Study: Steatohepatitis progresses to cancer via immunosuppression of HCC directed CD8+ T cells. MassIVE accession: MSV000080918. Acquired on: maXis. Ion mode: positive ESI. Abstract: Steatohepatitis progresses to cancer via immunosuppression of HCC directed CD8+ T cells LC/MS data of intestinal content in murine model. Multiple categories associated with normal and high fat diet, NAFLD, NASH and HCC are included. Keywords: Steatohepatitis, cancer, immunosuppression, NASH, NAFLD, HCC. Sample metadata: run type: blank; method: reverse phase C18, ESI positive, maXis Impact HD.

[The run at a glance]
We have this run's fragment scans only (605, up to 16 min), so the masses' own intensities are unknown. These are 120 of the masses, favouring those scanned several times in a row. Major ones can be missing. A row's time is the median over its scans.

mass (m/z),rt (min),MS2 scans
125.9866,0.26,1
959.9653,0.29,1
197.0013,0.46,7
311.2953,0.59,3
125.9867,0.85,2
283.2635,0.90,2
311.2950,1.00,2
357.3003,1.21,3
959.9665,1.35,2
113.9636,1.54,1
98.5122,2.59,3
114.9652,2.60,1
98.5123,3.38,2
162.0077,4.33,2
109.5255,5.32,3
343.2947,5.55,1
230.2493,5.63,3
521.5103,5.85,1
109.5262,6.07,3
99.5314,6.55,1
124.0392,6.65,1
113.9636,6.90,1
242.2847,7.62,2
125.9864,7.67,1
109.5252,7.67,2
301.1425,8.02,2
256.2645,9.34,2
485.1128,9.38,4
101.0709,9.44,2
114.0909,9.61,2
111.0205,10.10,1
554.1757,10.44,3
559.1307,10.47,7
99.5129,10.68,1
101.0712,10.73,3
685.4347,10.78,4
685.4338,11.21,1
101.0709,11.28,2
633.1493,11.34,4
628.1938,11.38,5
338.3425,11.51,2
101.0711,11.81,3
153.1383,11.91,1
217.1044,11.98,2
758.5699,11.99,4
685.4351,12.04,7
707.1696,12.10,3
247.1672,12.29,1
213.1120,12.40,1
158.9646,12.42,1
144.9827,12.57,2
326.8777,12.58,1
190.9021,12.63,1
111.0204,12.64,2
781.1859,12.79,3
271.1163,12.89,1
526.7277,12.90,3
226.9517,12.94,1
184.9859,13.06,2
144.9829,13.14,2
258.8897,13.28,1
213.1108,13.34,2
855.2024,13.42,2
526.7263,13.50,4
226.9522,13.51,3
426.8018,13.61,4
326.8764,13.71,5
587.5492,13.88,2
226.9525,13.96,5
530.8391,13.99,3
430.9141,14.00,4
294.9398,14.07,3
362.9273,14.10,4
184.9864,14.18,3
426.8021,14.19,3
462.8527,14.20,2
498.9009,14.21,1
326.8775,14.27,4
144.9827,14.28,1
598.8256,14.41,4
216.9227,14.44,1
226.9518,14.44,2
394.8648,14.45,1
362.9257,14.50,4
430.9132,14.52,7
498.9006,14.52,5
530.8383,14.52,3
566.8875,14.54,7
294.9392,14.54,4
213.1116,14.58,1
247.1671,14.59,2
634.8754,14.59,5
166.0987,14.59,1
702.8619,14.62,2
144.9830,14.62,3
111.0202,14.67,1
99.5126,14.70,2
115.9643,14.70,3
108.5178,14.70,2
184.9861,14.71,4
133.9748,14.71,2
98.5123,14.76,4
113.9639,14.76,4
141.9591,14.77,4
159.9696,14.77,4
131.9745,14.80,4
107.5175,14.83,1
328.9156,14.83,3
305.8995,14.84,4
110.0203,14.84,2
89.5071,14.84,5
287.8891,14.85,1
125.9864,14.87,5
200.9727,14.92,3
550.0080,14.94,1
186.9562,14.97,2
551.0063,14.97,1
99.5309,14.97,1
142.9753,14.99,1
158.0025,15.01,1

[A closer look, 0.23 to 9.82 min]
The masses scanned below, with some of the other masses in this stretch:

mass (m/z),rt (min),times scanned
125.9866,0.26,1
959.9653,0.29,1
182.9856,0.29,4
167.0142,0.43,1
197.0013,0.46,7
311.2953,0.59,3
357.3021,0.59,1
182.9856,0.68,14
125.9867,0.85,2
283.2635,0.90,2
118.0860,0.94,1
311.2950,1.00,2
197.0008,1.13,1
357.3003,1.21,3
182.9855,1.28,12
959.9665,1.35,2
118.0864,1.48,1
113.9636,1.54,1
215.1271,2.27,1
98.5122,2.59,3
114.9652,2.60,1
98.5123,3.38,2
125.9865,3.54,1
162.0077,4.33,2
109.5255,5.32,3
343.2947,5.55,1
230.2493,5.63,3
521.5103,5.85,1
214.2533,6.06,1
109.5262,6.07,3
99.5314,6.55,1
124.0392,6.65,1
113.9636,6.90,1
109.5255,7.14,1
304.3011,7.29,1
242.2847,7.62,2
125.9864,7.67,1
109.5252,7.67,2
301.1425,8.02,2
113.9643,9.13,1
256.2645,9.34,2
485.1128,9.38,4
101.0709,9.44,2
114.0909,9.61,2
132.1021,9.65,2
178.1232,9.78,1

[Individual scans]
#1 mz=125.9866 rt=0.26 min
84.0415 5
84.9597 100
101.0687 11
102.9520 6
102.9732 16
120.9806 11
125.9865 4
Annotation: Reads as calcium adduct ion (CaC3H4NO2+). Confidence 0.65.

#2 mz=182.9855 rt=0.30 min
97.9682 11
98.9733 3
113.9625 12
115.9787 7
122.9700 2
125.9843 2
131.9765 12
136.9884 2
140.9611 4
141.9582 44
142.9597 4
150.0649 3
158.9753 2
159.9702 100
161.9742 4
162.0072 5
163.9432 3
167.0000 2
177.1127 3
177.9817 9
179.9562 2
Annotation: Likely inorganic or metal-containing ion. Confidence 0.80.

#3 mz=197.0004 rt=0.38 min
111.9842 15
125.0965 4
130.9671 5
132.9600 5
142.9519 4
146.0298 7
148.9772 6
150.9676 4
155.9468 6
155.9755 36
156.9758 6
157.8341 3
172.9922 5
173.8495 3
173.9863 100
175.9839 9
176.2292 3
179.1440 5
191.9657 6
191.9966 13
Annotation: Likely inorganic or metal-containing ion. Confidence 0.80.

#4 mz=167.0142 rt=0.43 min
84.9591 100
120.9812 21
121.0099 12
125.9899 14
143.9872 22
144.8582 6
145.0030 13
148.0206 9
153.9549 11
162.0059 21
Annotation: Ion formula probably C5H9Cl2N2+. This ion alone may not settle the call.

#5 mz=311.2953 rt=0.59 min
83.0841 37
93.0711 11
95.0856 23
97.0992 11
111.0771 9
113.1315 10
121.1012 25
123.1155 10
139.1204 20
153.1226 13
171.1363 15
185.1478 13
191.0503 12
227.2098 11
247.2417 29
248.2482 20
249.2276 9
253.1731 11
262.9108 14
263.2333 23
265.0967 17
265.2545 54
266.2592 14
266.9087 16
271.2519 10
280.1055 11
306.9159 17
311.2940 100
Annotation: Ion formula probably C20H39O2+.

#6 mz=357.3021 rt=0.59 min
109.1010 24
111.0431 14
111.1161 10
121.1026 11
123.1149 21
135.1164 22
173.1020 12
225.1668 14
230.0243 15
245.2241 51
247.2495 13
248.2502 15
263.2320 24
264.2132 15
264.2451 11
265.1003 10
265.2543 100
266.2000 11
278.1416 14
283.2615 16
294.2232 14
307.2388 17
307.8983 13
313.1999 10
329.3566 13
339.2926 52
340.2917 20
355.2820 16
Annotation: Ion formula probably C21H41O4+. Confidence 0.81.
Peaks: 109.1010 C8H13+ | 111.0431 C6H7O2+ | 111.1161 C8H15+ | 121.1026 C9H13+ | 135.1164 C10H15+ | 245.2241 C18H29+ | 265.2543 C18H33O+ (loss of C3H8O3) | 283.2615 C18H35O2+ (loss of C3H6O2) | 339.2926 C21H39O3+ (loss of H2O)

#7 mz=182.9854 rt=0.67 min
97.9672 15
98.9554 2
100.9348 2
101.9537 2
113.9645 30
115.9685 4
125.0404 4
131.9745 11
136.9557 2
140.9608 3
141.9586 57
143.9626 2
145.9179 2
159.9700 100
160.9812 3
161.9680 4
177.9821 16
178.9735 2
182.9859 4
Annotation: Likely inorganic or metal-containing ion. Confidence 0.80.

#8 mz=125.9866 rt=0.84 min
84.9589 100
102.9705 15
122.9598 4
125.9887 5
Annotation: Ion formula probably C3H6Cl2N+. A better scan would help confirm this. Confidence 0.81.
Peaks: 84.9589 CH3Cl2+ (loss of C2H3N) | 125.9887 precursor

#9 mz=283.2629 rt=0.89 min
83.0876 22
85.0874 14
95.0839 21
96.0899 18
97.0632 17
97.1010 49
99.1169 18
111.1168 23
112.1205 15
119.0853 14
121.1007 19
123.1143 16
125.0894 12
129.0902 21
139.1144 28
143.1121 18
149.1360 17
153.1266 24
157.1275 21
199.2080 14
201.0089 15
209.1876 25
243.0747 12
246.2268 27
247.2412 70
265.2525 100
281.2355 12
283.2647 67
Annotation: Probably FA 18:1, C18H34O2, as [M+H]+. Confidence 0.74.
Peaks: 95.0839 C7H11+ | 97.0632 C6H9O+ | 97.1010 C7H13+ | 99.1169 C7H15+ | 111.1168 C8H15+ | 119.0853 C9H11+ | 121.1007 C9H13+ | 129.0902 C7H13O2+ | 153.1266 C10H17O+ | 209.1876 C14H25O+ (loss of C4H10O) | 247.2412 C18H31+ (loss of 2 H2O) | 265.2525 C18H33O+ (loss of H2O) | 283.2647 precursor

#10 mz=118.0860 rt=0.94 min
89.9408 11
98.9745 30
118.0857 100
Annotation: Ion formula probably C5H12NO2+. A better scan would help confirm this.

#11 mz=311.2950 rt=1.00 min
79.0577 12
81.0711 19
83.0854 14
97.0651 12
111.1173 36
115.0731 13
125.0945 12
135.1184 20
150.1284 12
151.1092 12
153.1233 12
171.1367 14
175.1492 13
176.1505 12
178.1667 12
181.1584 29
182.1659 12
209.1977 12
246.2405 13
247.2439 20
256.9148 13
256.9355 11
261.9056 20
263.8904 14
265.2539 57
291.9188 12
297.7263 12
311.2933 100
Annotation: Tentatively the lipid FA 18:1 ethyl ester (C20H38O2, [M+H]+).

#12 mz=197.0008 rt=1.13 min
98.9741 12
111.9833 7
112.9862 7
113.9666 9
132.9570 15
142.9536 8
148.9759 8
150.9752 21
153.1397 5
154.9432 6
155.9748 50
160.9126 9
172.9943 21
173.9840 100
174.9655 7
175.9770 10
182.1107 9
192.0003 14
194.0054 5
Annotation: Likely inorganic or metal-containing ion. Confidence 0.80.

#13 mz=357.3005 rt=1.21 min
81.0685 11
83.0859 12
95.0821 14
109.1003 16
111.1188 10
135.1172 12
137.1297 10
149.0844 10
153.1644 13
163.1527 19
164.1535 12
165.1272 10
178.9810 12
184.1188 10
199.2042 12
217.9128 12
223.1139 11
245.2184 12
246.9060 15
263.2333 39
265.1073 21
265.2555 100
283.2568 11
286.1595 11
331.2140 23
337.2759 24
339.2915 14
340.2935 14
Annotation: Ion formula C21H41O4+; adduct and structure open. Some main peaks are unassigned, so the spectrum may be mixed.

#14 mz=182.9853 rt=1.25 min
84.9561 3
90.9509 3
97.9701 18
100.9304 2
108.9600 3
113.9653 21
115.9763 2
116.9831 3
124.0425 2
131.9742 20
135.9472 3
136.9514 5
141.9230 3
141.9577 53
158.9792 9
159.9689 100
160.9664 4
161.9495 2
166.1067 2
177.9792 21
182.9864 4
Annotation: Likely inorganic or metal-containing ion. Confidence 0.80.

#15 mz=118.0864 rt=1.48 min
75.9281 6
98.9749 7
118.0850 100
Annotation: Ion formula C5H12NO2+; adduct and structure open.

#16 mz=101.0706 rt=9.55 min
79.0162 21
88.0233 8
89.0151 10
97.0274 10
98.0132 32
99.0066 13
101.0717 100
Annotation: Ion formula probably C4H9N2O+.

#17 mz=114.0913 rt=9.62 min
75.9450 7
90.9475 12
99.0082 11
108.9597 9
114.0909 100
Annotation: Ion formula probably C6H12NO+.

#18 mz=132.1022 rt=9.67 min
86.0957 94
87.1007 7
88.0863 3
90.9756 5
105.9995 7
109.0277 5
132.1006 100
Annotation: Tentatively Leucine, CC(C)CC(N)C(=O)O or a related isomer (C6H13NO2, [M+H]+). Confidence 0.57. Likely class: Carboxylic acids and derivatives. A better scan would help confirm this.
Peaks: 86.0957 C5H12N+ (loss of CH2O2) | 132.1006 precursor

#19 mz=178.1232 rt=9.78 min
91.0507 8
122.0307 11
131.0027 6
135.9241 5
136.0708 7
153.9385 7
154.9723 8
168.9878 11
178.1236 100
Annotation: Ion formula probably C11H16NO+. A better scan would help confirm this.

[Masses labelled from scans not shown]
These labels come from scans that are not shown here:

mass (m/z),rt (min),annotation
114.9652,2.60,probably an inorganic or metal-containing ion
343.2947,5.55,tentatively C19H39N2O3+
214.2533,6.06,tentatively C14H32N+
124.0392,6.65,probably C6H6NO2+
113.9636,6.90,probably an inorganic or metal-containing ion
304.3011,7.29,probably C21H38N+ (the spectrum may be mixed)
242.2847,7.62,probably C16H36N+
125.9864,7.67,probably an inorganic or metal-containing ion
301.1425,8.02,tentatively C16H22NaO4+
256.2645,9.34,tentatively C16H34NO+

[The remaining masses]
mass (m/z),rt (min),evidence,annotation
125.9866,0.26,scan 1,probably a calcium adduct ion
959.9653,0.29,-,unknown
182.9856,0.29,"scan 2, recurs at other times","probably an inorganic or metal-containing ion (perhaps background, or a peak's tail)"
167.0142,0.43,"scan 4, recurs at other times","tentatively C5H9Cl2N2+ (perhaps background, or a peak's tail)"
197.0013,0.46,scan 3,probably an inorganic or metal-containing ion
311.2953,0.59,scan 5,tentatively C20H39O2+
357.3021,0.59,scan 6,tentatively C21H41O4+
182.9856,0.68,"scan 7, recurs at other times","probably an inorganic or metal-containing ion (perhaps background, or a peak's tail)"
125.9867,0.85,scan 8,tentatively C3H6Cl2N+
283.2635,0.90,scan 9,"likely FA 18:1, C18H34O2 [M+H]+"
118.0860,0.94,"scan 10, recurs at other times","tentatively C5H12NO2+ (perhaps background, or a peak's tail)"
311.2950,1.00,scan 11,"tentatively FA 18:1 ethyl ester, C20H38O2 [M+H]+"
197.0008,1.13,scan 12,probably an inorganic or metal-containing ion
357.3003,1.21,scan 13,probably C21H41O4+ (the spectrum may be mixed)
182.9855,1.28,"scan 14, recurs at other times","probably an inorganic or metal-containing ion (perhaps background, or a peak's tail)"
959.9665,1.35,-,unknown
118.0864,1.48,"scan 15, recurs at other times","probably C5H12NO2+ (perhaps background, or a peak's tail)"
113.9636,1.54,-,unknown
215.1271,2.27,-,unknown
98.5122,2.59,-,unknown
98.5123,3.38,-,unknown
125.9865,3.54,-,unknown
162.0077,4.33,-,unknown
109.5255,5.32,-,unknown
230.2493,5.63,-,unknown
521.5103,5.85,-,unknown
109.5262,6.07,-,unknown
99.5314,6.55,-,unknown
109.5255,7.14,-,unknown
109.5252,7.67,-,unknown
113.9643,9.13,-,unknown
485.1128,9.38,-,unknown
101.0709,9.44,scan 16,tentatively C4H9N2O+
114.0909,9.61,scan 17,tentatively C6H12NO+
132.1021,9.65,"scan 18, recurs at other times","tentatively Leucine or an isomer, C6H13NO2 [M+H]+ (perhaps background, or a peak's tail)"
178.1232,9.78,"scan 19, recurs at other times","tentatively C11H16NO+ (perhaps background, or a peak's tail)"